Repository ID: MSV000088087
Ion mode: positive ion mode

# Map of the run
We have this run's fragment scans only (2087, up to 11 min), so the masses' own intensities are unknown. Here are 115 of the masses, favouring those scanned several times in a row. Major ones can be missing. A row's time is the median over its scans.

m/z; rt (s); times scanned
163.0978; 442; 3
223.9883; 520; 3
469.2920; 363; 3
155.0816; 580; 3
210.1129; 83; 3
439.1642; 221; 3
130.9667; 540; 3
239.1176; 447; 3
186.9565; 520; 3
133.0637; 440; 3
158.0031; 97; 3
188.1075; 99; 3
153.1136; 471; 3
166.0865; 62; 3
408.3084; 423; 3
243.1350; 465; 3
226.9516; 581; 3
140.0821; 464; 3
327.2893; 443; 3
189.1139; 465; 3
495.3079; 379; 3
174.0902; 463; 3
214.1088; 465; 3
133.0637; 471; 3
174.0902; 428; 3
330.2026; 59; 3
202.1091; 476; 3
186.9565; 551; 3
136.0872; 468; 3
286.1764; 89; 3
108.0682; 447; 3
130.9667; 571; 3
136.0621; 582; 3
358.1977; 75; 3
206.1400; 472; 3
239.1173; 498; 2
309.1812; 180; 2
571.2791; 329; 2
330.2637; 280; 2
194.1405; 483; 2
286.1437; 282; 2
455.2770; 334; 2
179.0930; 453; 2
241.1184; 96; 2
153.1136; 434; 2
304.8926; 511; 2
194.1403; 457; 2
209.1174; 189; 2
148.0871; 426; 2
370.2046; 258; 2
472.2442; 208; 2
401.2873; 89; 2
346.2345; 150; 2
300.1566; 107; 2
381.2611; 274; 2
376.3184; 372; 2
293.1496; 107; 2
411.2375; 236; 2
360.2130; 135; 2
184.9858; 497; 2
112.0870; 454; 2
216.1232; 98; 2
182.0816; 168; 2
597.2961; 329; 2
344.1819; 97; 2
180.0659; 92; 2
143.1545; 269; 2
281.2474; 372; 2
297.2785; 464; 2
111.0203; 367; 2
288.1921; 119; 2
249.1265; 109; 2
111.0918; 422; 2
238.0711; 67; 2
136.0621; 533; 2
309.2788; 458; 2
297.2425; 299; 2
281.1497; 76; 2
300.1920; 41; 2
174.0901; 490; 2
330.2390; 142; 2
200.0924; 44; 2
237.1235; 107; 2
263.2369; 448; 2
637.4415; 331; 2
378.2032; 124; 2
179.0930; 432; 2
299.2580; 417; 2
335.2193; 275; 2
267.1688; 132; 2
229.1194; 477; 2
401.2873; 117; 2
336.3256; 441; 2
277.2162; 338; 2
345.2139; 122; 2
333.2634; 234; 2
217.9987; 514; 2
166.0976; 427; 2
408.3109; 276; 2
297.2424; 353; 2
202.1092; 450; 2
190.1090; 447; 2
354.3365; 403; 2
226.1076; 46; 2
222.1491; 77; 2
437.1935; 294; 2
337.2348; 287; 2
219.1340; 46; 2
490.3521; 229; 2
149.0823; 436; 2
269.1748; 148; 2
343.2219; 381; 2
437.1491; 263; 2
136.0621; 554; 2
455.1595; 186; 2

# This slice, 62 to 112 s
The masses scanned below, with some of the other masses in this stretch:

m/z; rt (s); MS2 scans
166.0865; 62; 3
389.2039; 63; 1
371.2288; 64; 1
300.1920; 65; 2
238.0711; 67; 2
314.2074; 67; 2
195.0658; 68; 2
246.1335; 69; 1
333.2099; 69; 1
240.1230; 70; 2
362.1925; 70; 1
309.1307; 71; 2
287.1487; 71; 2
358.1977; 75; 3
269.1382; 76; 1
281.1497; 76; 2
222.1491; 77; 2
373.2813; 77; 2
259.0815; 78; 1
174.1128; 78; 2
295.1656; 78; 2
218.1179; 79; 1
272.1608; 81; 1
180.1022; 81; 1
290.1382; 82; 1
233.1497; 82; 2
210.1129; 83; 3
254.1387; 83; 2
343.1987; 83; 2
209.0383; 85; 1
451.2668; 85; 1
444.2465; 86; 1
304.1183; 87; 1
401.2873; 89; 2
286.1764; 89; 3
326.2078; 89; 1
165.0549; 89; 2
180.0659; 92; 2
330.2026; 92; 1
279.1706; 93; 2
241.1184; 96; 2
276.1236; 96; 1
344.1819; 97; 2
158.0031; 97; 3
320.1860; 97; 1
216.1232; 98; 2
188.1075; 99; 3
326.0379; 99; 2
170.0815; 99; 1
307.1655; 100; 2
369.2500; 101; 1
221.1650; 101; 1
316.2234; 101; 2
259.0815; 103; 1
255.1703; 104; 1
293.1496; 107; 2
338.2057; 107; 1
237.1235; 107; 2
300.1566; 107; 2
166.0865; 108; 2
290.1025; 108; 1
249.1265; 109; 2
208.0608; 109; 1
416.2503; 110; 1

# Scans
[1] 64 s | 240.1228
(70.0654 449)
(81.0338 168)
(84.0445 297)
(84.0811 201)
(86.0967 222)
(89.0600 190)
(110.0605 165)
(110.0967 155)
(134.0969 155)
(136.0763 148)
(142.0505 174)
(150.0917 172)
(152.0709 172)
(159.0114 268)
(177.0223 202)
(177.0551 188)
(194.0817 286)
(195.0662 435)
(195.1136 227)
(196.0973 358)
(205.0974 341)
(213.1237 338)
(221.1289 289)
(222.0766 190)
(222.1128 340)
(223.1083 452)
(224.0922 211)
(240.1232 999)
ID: Best ion formula, uncertain: C12H18NO4+. Confidence 0.80.
Peak formulas, by exact mass:
240.1232 = C12H18NO4+ precursor
224.0922 = C11H14NO4+ (CH4 lost)
222.1128 = C12H16NO3+ (H2O lost)
196.0973 = C10H14NO3+ (C2H4O lost)
195.0662 = C10H11O4+ (C2H7N lost)
194.0817 = C10H12NO3+ (C2H6O lost)
177.0551 = C10H9O3+
152.0709 = C8H10NO2+ (C4H8O2 lost)
150.0917 = C9H12NO+ (C3H6O3 lost)
142.0505 = C6H8NO3+ (C6H10O lost)
136.0763 = C8H10NO+
134.0969 = C9H12N+
110.0967 = C7H12N+
110.0605 = C6H8NO+
89.0600 = C4H9O2+
86.0967 = C5H12N+
84.0811 = C5H10N+
84.0445 = C4H6NO+
81.0338 = C5H5O+
70.0654 = C4H8N+

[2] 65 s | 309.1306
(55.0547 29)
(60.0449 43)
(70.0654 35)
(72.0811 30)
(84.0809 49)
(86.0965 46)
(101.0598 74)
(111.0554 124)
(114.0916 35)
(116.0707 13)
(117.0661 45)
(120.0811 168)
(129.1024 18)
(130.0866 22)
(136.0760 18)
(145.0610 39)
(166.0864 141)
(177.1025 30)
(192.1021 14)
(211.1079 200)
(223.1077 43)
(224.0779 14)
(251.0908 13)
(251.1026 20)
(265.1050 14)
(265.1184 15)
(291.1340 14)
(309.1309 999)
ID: Tentative formulas, best first: C12H17N6O4+ 0.62. If right, neutral C12H16N6O4, [M+H]+. Assuming C12H17N6O4+: assigned product ions: 265.1050 C10H13N6O3+, 224.0779 C8H10N5O3+, 211.1079 C10H15N2O3+, 177.1025 C10H13N2O+, 166.0864 C9H12NO2+, 145.0610 C5H9N2O3+, 136.0760 C8H10NO+, 130.0866 C6H12NO2+, 129.1024 C6H13N2O+, 120.0811 C8H10N+, 117.0661 C4H9N2O2+, 116.0707 C5H10NO2+, 114.0916 C6H12NO+, 111.0554 C5H7N2O+, 101.0598 C5H9O2+, 86.0965 C5H12N+, 84.0809 C5H10N+, 72.0811 C4H10N+, 70.0654 C4H8N+, 60.0449 C2H6NO+, 55.0547 C4H7+.

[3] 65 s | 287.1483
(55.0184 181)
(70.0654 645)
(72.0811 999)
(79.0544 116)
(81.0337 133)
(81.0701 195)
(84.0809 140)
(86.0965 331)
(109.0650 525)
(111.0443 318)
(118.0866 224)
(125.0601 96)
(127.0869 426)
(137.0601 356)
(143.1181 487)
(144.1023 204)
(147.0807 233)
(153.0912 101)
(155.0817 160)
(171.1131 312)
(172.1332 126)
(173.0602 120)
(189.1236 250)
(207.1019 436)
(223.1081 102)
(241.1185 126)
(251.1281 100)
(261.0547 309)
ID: Neutral losses: 2 H2O to 251.1281. By mass alone: 171.1131 C8H15N2O2+, 155.0817 C7H11N2O2+, 144.1023 C7H14NO2+, 143.1181 C7H15N2O+, 137.0601 C8H9O2+, 127.0869 C6H11N2O+, 125.0601 C7H9O2+, 118.0866 C5H12NO2+, 111.0443 C6H7O2+, 109.0650 C7H9O+, 86.0965 C5H12N+, 84.0809 C5H10N+, 81.0701 C6H9+, 81.0337 C5H5O+, 79.0544 C6H7+, 72.0811 C4H10N+, 70.0654 C4H8N+, 55.0184 C3H3O+.

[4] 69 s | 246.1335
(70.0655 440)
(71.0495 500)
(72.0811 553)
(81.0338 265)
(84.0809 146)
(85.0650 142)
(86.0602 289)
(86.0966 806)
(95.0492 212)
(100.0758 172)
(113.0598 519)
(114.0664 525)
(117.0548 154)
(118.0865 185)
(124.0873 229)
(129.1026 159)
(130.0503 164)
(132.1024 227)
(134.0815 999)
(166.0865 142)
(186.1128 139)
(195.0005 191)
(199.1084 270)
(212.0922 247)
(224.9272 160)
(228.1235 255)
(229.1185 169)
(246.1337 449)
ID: C11H20NO5+; most likely C11H19NO5 as [M+H]+. No structure assigned. Confidence 0.75. Class: Carboxylic acids and derivatives.
Peak formulas, by exact mass:
246.1337 = C11H20NO5+ precursor
228.1235 = C11H18NO4+ (H2O lost)
212.0922 = C10H14NO4+
186.1128 = C9H16NO3+ (C2H4O2 lost)
166.0865 = C9H12NO2+
134.0815 = C5H12NO3+
132.1024 = C6H14NO2+
130.0503 = C5H8NO3+
118.0865 = C5H12NO2+
117.0548 = C5H9O3+
113.0598 = C6H9O2+
100.0758 = C5H10NO+
95.0492 = C6H7O+
86.0966 = C5H12N+
86.0602 = C4H8NO+
85.0650 = C5H9O+
84.0809 = C5H10N+
81.0338 = C5H5O+
72.0811 = C4H10N+
71.0495 = C4H7O+
70.0655 = C4H8N+

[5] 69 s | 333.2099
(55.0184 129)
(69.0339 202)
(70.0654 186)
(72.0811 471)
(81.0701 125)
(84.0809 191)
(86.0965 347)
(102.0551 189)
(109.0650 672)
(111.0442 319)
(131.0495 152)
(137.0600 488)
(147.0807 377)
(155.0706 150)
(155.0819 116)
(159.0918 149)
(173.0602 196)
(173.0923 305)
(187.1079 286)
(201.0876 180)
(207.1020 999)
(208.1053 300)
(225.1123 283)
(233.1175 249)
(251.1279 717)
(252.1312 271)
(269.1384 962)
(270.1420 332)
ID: By mass alone: 159.0918 C10H11N2+, 111.0442 C6H7O2+, 109.0650 C7H9O+, 102.0551 C4H8NO2+, 86.0965 C5H12N+, 84.0809 C5H10N+, 81.0701 C6H9+, 72.0811 C4H10N+, 70.0654 C4H8N+, 69.0339 C4H5O+, 55.0184 C3H3O+.

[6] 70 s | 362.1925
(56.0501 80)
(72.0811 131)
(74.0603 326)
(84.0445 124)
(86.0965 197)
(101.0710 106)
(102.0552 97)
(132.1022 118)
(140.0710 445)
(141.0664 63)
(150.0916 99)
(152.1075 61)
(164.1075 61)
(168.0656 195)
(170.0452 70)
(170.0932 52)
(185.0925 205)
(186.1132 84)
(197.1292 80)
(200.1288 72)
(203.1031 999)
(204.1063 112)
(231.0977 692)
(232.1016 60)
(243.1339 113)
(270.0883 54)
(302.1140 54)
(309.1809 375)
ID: C15H28N3O7+; most likely C15H27N3O7 as [M+H]+. No structure assigned. Confidence 0.98.
Peak formulas, by exact mass:
243.1339 = C11H19N2O4+
231.0977 = C9H15N2O5+
203.1031 = C8H15N2O4+
200.1288 = C10H18NO3+
197.1292 = C10H17N2O2+
186.1132 = C9H16NO3+
185.0925 = C8H13N2O3+
170.0932 = C7H12N3O2+
170.0452 = C7H8NO4+
168.0656 = C8H10NO3+
164.1075 = C10H14NO+
152.1075 = C9H14NO+
150.0916 = C9H12NO+
141.0664 = C6H9N2O2+
140.0710 = C7H10NO2+
132.1022 = C6H14NO2+
102.0552 = C4H8NO2+
101.0710 = C4H9N2O+
86.0965 = C5H12N+
84.0445 = C4H6NO+
74.0603 = C3H8NO+
72.0811 = C4H10N+
56.0501 = C3H6N+
Structure candidates for C15H27N3O7 [M+H]+, most likely first:
Thr-Glu-Leu, CC(C)CC(NC(=O)C(CCC(=O)O)NC(=O)C(N)C(C)O)C(=O)O, p=0.06
Thr-Glu-Ile, CCC(C)C(NC(=O)C(CCC(=O)O)NC(=O)C(N)C(C)O)C(=O)O, p=0.05
none of these, p=0.89

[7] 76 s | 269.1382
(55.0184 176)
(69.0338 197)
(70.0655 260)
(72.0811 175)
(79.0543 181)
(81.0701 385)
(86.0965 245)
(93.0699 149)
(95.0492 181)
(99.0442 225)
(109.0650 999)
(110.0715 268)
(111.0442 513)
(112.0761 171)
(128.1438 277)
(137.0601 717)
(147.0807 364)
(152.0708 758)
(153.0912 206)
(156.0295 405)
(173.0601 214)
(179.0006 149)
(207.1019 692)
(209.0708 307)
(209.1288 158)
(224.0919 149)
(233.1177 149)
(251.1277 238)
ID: Neutral losses: H2O to 251.1277, 2 H2O to 233.1177. By mass alone: 153.0912 C9H13O2+, 137.0601 C8H9O2+, 112.0761 C6H10NO+, 111.0442 C6H7O2+, 110.0715 C5H8N3+, 109.0650 C7H9O+, 99.0442 C5H7O2+, 95.0492 C6H7O+, 93.0699 C7H9+, 86.0965 C5H12N+, 81.0701 C6H9+, 79.0543 C6H7+, 72.0811 C4H10N+, 70.0655 C4H8N+, 69.0338 C4H5O+, 55.0184 C3H3O+.

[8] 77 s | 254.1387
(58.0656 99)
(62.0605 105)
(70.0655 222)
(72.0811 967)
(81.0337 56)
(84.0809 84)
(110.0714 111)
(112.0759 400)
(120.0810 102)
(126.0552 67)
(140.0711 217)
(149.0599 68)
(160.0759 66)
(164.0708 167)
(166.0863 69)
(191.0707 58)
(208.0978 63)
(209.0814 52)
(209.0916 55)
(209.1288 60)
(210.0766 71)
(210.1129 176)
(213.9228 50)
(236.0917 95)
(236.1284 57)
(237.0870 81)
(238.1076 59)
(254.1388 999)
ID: C13H20NO4+; most likely C13H19NO4 as [M+H]+. No structure assigned. Confidence 0.75.
Peak formulas, by exact mass:
254.1388 = C13H20NO4+ precursor
238.1076 = C12H16NO4+ (CH4 lost)
236.1284 = C13H18NO3+ (H2O lost)
210.1129 = C11H16NO3+ (C2H4O lost)
210.0766 = C10H12NO4+ (C3H8 lost)
209.0814 = C11H13O4+ (C2H7N lost)
208.0978 = C11H14NO3+ (C2H6O lost)
191.0707 = C11H11O3+
166.0863 = C9H12NO2+ (C4H8O2 lost)
164.0708 = C9H10NO2+ (C4H10O2 lost)
160.0759 = C10H10NO+
149.0599 = C9H9O2+
140.0711 = C7H10NO2+
126.0552 = C6H8NO2+
120.0810 = C8H10N+
112.0759 = C6H10NO+
84.0809 = C5H10N+
81.0337 = C5H5O+
72.0811 = C4H10N+
70.0655 = C4H8N+
62.0605 = C2H8NO+
58.0656 = C3H8N+

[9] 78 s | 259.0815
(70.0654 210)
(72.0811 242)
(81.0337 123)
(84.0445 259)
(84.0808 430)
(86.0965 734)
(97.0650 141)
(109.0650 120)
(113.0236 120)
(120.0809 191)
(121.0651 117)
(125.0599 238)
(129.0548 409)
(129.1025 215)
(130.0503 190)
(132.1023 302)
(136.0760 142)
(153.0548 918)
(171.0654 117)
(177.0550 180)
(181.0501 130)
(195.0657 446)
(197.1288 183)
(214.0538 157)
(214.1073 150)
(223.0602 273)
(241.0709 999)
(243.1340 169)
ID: Neutral losses: H2O to 241.0709, 2 H2O to 223.0602, CH2O2 + H2O to 195.0657, C6H10O4 to 113.0236. By mass alone: 171.0654 C8H11O4+, 153.0548 C8H9O3+, 136.0760 C8H10NO+, 130.0503 C5H8NO3+, 129.0548 C6H9O3+, 125.0599 C7H9O2+, 121.0651 C8H9O+, 120.0809 C8H10N+, 113.0236 C5H5O3+, 109.0650 C7H9O+, 97.0650 C6H9O+, 84.0808 C5H10N+, 84.0445 C4H6NO+, 81.0337 C5H5O+, 72.0811 C4H10N+, 70.0654 C4H8N+.

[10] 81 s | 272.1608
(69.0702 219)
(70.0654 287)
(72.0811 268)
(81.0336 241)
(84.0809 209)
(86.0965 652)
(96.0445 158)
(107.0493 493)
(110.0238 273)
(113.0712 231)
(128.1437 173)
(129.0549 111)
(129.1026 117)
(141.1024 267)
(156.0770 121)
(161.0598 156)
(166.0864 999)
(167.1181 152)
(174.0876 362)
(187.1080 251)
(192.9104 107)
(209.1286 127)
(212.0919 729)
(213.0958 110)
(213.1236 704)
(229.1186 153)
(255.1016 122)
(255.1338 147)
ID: C12H22N3O4+; most likely C12H21N3O4 as [M+H]+. No structure assigned. Confidence 0.85. Class: Carboxylic acids and derivatives.
Peak formulas, by exact mass:
255.1338 = C12H19N2O4+ (NH3 lost)
229.1186 = C10H17N2O4+ (C2H5N lost)
213.1236 = C10H17N2O3+ (C2H5NO lost)
212.0919 = C10H14NO4+ (C2H8N2 lost)
209.1286 = C11H17N2O2+ (CH5NO2 lost)
187.1080 = C8H15N2O3+ (C4H7NO lost)
174.0876 = C6H12N3O3+ (C6H10O lost)
167.1181 = C9H15N2O+
166.0864 = C9H12NO2+
161.0598 = C10H9O2+
156.0770 = C6H10N3O2+
141.1024 = C7H13N2O+
129.1026 = C6H13N2O+
129.0549 = C6H9O3+
128.1437 = C8H18N+
113.0712 = C5H9N2O+
110.0238 = C5H4NO2+
107.0493 = C7H7O+
96.0445 = C5H6NO+
86.0965 = C5H12N+
84.0809 = C5H10N+
81.0336 = C5H5O+
72.0811 = C4H10N+
70.0654 = C4H8N+
69.0702 = C5H9+

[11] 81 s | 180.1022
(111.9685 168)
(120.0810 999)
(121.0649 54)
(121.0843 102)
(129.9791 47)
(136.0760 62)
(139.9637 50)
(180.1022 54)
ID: C10H13NO2, seen as [M+H]+; assigned to Methyl l-phenylalaninate, COC(=O)C(N)Cc1ccccc1. Confidence 0.98.
Peak formulas, by exact mass:
180.1022 = C10H14NO2+ precursor
136.0760 = C8H10NO+ (C2H4O lost)
121.0649 = C8H9O+ (C2H5NO lost)
120.0810 = C8H10N+ phenylalanine immonium
Structure candidates for C10H13NO2 [M+H]+, most likely first:
Methyl l-phenylalaninate, COC(=O)C(N)Cc1ccccc1, p=0.98
none of these, p=0.02

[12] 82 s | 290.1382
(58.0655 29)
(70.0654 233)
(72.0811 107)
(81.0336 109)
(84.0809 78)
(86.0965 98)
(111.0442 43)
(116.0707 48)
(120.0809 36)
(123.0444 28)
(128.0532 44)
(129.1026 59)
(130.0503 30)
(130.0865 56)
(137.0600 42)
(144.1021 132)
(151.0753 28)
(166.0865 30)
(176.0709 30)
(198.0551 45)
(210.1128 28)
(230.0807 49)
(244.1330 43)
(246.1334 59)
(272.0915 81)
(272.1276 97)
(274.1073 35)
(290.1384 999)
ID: Best ion formula, uncertain: C16H20NO4+. Confidence 0.78.
Peak formulas, by exact mass:
290.1384 = C16H20NO4+ precursor
274.1073 = C15H16NO4+ (CH4 lost)
272.1276 = C16H18NO3+ (H2O lost)
244.1330 = C15H18NO2+ (CH2O2 lost)
230.0807 = C13H12NO3+ (C3H8O lost)
210.1128 = C11H16NO3+ (C5H4O lost)
176.0709 = C10H10NO2+
166.0865 = C9H12NO2+
151.0753 = C9H11O2+
144.1021 = C7H14NO2+
137.0600 = C8H9O2+
130.0865 = C6H12NO2+
130.0503 = C5H8NO3+
123.0444 = C7H7O2+
120.0809 = C8H10N+
116.0707 = C5H10NO2+
111.0442 = C6H7O2+
86.0965 = C5H12N+
84.0809 = C5H10N+
81.0336 = C5H5O+
72.0811 = C4H10N+
70.0654 = C4H8N+
58.0655 = C3H8N+

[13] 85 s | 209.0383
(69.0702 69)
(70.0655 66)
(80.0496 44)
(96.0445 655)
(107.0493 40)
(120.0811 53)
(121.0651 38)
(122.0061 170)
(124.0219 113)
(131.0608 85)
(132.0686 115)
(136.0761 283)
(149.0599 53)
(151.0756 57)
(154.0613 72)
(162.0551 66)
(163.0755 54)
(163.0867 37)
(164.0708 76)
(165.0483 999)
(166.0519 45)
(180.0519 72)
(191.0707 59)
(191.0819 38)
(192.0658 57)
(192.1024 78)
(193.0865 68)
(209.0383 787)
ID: Neutral losses: CO2 to 165.0483. Tentative formulas, best first: C9H9N2O2S+ 0.74. If right, neutral C9H8N2O2S, [M+H]+. Assuming C9H9N2O2S+: peaks explained: 165.0483 C8H9N2S+, 162.0551 C9H8NO2+, 149.0599 C9H9O2+, 131.0608 C8H7N2+, 124.0219 C6H6NS+, 122.0061 C6H4NS+, 96.0445 C5H6NO+, 80.0496 C5H6N+.

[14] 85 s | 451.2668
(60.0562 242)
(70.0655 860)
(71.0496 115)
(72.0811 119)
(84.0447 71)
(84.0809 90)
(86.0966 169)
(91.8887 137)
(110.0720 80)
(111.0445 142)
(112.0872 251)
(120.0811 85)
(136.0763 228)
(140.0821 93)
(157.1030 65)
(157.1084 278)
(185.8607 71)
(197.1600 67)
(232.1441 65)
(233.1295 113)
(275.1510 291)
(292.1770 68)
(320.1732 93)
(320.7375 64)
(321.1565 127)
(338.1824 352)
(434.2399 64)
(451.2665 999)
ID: Tentatively Arg-Tyr-Ile, CCC(C)C(NC(=O)C(Cc1ccc(O)cc1)NC(=O)C(N)CCCN=C(N)N)C(=O)O or a related isomer (C21H34N6O5, [M+H]+). Confidence 0.52.
Peak formulas, by exact mass:
451.2665 = C21H35N6O5+ precursor
434.2399 = C21H32N5O5+ (NH3 lost)
338.1824 = C15H24N5O4+
321.1565 = C15H21N4O4+
292.1770 = C14H22N5O2+
275.1510 = C14H19N4O2+
233.1295 = C13H17N2O2+
232.1441 = C13H18N3O+
157.1084 = C6H13N4O+
140.0821 = C6H10N3O+
136.0763 = C8H10NO+
120.0811 = C8H10N+
112.0872 = C5H10N3+
111.0445 = C6H7O2+
110.0720 = C5H8N3+
86.0966 = C5H12N+
84.0809 = C5H10N+
84.0447 = C4H6NO+
72.0811 = C4H10N+
71.0496 = C4H7O+
70.0655 = C4H8N+

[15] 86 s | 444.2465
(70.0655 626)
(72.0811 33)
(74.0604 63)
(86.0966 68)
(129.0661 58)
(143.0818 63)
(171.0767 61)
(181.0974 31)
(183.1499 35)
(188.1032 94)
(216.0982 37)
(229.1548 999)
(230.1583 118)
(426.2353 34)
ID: C19H34N5O7+; most likely C19H33N5O7 as [M+H]+. No structure assigned. Confidence 0.99.
Peak formulas, by exact mass:
229.1548 = C11H21N2O3+
188.1032 = C7H14N3O3+
171.0767 = C7H11N2O3+
143.0818 = C6H11N2O2+
129.0661 = C5H9N2O2+
86.0966 = C5H12N+
74.0604 = C3H8NO+
70.0655 = C4H8N+

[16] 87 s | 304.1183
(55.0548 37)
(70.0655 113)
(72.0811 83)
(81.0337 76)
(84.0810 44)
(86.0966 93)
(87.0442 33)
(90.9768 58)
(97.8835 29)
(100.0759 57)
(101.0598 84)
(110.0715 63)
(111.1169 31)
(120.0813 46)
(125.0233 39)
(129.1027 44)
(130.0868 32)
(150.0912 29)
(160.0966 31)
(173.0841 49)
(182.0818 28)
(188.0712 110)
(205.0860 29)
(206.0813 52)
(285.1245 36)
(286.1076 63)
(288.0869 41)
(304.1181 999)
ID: Best ion formula, uncertain: C16H18NO5+. Another ion of the same compound would help confirm this. Confidence 0.64.
Peak formulas, by exact mass:
304.1181 = C16H18NO5+ precursor
288.0869 = C15H14NO5+ (CH4 lost)
286.1076 = C16H16NO4+ (H2O lost)
206.0813 = C11H12NO3+ (C5H6O2 lost)
205.0860 = C12H13O3+ (C4H5NO2 lost)
188.0712 = C11H10NO2+
182.0818 = C9H12NO3+
173.0841 = C11H11NO+•
150.0912 = C9H12NO+
130.0868 = C6H12NO2+
125.0233 = C6H5O3+
120.0813 = C8H10N+
101.0598 = C5H9O2+
100.0759 = C5H10NO+
87.0442 = C4H7O2+
86.0966 = C5H12N+
84.0810 = C5H10N+
81.0337 = C5H5O+
72.0811 = C4H10N+
70.0655 = C4H8N+
55.0548 = C4H7+

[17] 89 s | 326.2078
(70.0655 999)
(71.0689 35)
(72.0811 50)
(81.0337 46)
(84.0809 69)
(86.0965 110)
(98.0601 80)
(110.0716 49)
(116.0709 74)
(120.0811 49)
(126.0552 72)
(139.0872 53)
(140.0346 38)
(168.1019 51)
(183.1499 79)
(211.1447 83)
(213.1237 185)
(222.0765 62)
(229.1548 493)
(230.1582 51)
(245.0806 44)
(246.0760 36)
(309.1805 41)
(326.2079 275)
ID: C16H28N3O4+; most likely C16H27N3O4 as [M+H]+. No structure assigned. Confidence 0.94. Class: Polypeptides.
Peak formulas, by exact mass:
326.2079 = C16H28N3O4+ precursor
309.1805 = C16H25N2O4+ (NH3 lost)
229.1548 = C11H21N2O3+ (C5H7NO lost)
213.1237 = C10H17N2O3+
211.1447 = C11H19N2O2+
183.1499 = C10H19N2O+
168.1019 = C9H14NO2+
139.0872 = C7H11N2O+
126.0552 = C6H8NO2+
120.0811 = C8H10N+
116.0709 = C5H10NO2+
110.0716 = C5H8N3+
98.0601 = C5H8NO+
86.0965 = C5H12N+
84.0809 = C5H10N+
81.0337 = C5H5O+
72.0811 = C4H10N+
70.0655 = C4H8N+
Structure candidates for C16H27N3O4 [M+H]+, most likely first:
Pro-Pro-Ile, CCC(C)C(NC(=O)C1CCCN1C(=O)C1CCCN1)C(=O)O, p=0.25
Pro-Pro-Leu, CC(C)CC(NC(=O)C1CCCN1C(=O)C1CCCN1)C(=O)O, p=0.03
none of these, p=0.72

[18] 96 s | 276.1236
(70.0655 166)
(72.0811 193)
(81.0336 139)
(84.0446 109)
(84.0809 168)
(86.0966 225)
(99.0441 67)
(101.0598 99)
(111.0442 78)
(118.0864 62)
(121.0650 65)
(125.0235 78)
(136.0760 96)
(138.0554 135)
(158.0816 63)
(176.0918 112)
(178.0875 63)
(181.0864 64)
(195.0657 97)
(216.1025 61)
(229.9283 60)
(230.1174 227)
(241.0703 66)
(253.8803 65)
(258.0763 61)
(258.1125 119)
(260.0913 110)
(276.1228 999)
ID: Best ion formula, uncertain: C15H18NO4+. Confidence 0.53.
Peak formulas, by exact mass:
276.1228 = C15H18NO4+ precursor
260.0913 = C14H14NO4+ (CH4 lost)
258.1125 = C15H16NO3+ (H2O lost)
230.1174 = C14H16NO2+ (CH2O2 lost)
216.1025 = C13H14NO2+ (C2H4O2 lost)
195.0657 = C10H11O4+ (C5H7N lost)
181.0864 = C10H13O3+ (C5H5NO lost)
178.0875 = C10H12NO2+ (C5H6O2 lost)
176.0918 = C7H14NO4+
158.0816 = C7H12NO3+
138.0554 = C7H8NO2+
136.0760 = C8H10NO+
125.0235 = C6H5O3+
121.0650 = C8H9O+
118.0864 = C5H12NO2+
111.0442 = C6H7O2+
101.0598 = C5H9O2+
99.0441 = C5H7O2+
86.0966 = C5H12N+
84.0809 = C5H10N+
84.0446 = C4H6NO+
81.0336 = C5H5O+
72.0811 = C4H10N+
70.0655 = C4H8N+

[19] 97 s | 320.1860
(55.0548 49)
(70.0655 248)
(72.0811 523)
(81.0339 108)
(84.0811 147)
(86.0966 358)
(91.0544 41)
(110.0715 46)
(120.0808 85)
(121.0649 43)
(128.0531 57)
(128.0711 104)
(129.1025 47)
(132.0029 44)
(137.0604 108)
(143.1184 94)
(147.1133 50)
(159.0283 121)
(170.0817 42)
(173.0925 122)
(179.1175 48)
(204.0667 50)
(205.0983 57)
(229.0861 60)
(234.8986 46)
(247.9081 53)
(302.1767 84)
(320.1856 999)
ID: Best ion formula, uncertain: C18H26NO4+. Confidence 0.75.
Peak formulas, by exact mass:
320.1856 = C18H26NO4+ precursor
204.0667 = C11H10NO3+
170.0817 = C8H12NO3+
137.0604 = C8H9O2+
128.0711 = C6H10NO2+
121.0649 = C8H9O+
120.0808 = C8H10N+
91.0544 = C7H7+
86.0966 = C5H12N+
84.0811 = C5H10N+
81.0339 = C5H5O+
72.0811 = C4H10N+
70.0655 = C4H8N+
55.0548 = C4H7+

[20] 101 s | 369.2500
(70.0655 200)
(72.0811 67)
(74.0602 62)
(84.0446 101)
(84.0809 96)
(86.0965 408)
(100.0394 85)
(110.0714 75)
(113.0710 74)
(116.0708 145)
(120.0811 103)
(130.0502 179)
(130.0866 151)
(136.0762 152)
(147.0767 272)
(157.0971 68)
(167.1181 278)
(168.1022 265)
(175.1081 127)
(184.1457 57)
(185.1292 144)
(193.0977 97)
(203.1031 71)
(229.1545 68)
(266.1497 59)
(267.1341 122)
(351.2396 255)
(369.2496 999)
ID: Best ion formula, uncertain: C18H33N4O4+. Confidence 0.55.
Peak formulas, by exact mass:
369.2496 = C18H33N4O4+ precursor
351.2396 = C18H31N4O3+ (H2O lost)
267.1341 = C13H19N2O4+
266.1497 = C13H20N3O3+
229.1545 = C11H21N2O3+
203.1031 = C8H15N2O4+
193.0977 = C10H13N2O2+
185.1292 = C9H17N2O2+
175.1081 = C7H15N2O3+
168.1022 = C9H14NO2+
167.1181 = C9H15N2O+
157.0971 = C7H13N2O2+
147.0767 = C5H11N2O3+
136.0762 = C8H10NO+
130.0866 = C6H12NO2+
130.0502 = C5H8NO3+
120.0811 = C8H10N+
116.0708 = C5H10NO2+
113.0710 = C5H9N2O+
110.0714 = C5H8N3+
100.0394 = C4H6NO2+
86.0965 = C5H12N+
84.0809 = C5H10N+
84.0446 = C4H6NO+
74.0602 = C3H8NO+
72.0811 = C4H10N+
70.0655 = C4H8N+

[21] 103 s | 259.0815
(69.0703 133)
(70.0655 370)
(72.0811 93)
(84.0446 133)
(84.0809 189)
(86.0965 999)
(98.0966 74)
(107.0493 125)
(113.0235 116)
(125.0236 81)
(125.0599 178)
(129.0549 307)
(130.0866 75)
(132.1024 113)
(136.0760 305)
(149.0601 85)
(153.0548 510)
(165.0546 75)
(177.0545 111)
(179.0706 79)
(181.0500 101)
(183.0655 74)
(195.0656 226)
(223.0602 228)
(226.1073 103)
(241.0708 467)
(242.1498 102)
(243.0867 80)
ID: Neutral losses: H2O to 241.0708, 2 H2O to 223.0602, CH2O2 + H2O to 195.0656, C6H10O4 to 113.0235. By mass alone: 153.0548 C8H9O3+, 136.0760 C8H10NO+, 129.0549 C6H9O3+, 125.0599 C7H9O2+, 125.0236 C6H5O3+, 113.0235 C5H5O3+, 107.0493 C7H7O+, 84.0809 C5H10N+, 84.0446 C4H6NO+, 72.0811 C4H10N+, 70.0655 C4H8N+, 69.0703 C5H9+.

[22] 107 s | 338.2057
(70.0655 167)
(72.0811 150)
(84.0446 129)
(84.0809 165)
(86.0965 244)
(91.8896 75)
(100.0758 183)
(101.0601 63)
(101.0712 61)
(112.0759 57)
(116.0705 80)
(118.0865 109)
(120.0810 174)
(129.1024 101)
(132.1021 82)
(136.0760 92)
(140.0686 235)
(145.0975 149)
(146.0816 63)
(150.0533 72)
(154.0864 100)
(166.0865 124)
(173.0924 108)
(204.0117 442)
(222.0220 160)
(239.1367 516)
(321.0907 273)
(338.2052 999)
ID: Tentatively CC(C)C(N)C(=O)NC(C(=O)NC(C(=O)O)C(C)C)C(C)C or a related isomer (C15H29N3O4, [M+Na]+). Another ion of the same compound would help confirm this. Confidence 0.63.
Peak formulas, by exact mass:
338.2052 = C15H29N3NaO4+ precursor
239.1367 = C10H20N2NaO3+ (C5H9NO lost)
173.0924 = C7H13N2O3+
166.0865 = C9H12NO2+
154.0864 = C8H12NO2+
150.0533 = C6H9NNaO2+
146.0816 = C6H12NO3+
145.0975 = C6H13N2O2+
140.0686 = C5H11NNaO2+
136.0760 = C8H10NO+
132.1021 = C6H14NO2+
129.1024 = C6H13N2O+
120.0810 = C8H10N+
118.0865 = C5H12NO2+
116.0705 = C5H10NO2+
112.0759 = C6H10NO+
101.0712 = C4H9N2O+
101.0601 = C5H9O2+
100.0758 = C5H10NO+
86.0965 = C5H12N+
84.0809 = C5H10N+
84.0446 = C4H6NO+
72.0811 = C4H10N+
70.0655 = C4H8N+

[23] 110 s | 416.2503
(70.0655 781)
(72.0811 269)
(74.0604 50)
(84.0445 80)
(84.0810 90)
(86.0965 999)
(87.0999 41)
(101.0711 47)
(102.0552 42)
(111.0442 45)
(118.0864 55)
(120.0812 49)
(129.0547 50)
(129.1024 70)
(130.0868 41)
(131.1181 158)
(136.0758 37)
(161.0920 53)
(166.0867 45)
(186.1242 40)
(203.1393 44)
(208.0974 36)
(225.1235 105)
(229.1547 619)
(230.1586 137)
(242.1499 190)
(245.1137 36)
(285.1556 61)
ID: Best ion formula, uncertain: C18H34N5O6+. Confidence 0.74.
Peak formulas, by exact mass:
285.1556 = C12H21N4O4+
242.1499 = C11H20N3O3+
229.1547 = C11H21N2O3+
225.1235 = C11H17N2O3+
203.1393 = C9H19N2O3+
166.0867 = C9H12NO2+
161.0920 = C6H13N2O3+
131.1181 = C6H15N2O+
130.0868 = C6H12NO2+
129.1024 = C6H13N2O+
129.0547 = C6H9O3+
120.0812 = C8H10N+
118.0864 = C5H12NO2+
111.0442 = C6H7O2+
102.0552 = C4H8NO2+
101.0711 = C4H9N2O+
86.0965 = C5H12N+
84.0810 = C5H10N+
84.0445 = C4H6NO+
74.0604 = C3H8NO+
72.0811 = C4H10N+
70.0655 = C4H8N+

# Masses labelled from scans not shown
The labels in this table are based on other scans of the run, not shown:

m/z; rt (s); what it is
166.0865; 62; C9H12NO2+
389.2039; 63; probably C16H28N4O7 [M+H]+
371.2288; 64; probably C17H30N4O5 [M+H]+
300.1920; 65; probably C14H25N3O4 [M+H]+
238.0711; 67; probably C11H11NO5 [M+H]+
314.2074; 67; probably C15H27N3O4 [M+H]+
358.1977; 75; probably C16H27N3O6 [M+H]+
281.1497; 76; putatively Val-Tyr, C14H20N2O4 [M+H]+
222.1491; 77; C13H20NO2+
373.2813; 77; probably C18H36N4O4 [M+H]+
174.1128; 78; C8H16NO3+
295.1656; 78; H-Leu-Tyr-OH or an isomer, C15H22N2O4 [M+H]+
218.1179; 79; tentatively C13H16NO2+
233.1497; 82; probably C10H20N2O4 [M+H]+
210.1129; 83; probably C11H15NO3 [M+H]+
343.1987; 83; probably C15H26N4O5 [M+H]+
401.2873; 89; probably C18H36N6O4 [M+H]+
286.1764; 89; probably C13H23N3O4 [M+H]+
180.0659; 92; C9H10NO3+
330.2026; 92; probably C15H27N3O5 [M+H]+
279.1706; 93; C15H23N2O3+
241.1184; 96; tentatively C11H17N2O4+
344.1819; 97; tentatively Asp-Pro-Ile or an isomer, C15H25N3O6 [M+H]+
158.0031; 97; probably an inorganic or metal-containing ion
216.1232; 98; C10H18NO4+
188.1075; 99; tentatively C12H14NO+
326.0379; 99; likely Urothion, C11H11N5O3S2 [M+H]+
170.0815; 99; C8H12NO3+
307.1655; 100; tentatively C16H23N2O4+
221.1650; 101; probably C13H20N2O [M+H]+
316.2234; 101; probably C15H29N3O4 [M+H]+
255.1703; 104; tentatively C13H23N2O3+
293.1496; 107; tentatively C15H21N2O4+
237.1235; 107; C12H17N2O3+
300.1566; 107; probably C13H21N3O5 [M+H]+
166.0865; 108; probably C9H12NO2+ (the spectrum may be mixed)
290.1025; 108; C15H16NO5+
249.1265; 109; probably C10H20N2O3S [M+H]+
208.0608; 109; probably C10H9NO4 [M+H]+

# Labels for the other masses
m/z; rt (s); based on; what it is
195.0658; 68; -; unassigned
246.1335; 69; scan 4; probably C11H19NO5 [M+H]+
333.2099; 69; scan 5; unassigned
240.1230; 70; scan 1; tentatively C12H18NO4+
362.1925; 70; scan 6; probably C15H27N3O7 [M+H]+
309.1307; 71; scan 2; unassigned
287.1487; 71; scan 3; unassigned
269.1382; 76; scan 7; unassigned
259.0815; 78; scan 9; unassigned
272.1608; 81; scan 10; probably C12H21N3O4 [M+H]+
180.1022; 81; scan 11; Methyl l-phenylalaninate, C10H13NO2 [M+H]+
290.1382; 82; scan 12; tentatively C16H20NO4+
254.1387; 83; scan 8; probably C13H19NO4 [M+H]+
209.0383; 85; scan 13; unassigned
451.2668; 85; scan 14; tentatively Arg-Tyr-Ile or an isomer, C21H34N6O5 [M+H]+
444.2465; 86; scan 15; probably C19H33N5O7 [M+H]+
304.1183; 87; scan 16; tentatively C16H18NO5+
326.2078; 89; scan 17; probably C16H27N3O4 [M+H]+
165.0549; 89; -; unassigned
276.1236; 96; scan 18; tentatively C15H18NO4+
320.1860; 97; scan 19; tentatively C18H26NO4+
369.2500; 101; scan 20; tentatively C18H33N4O4+
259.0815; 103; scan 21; unassigned
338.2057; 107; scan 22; tentatively CC(C)C(N)C(=O)NC(C(=O)NC(C(=O)O)C(C)C)C(C)C or an isomer, C15H29N3O4 [M+Na]+
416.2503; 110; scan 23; tentatively C18H34N5O6+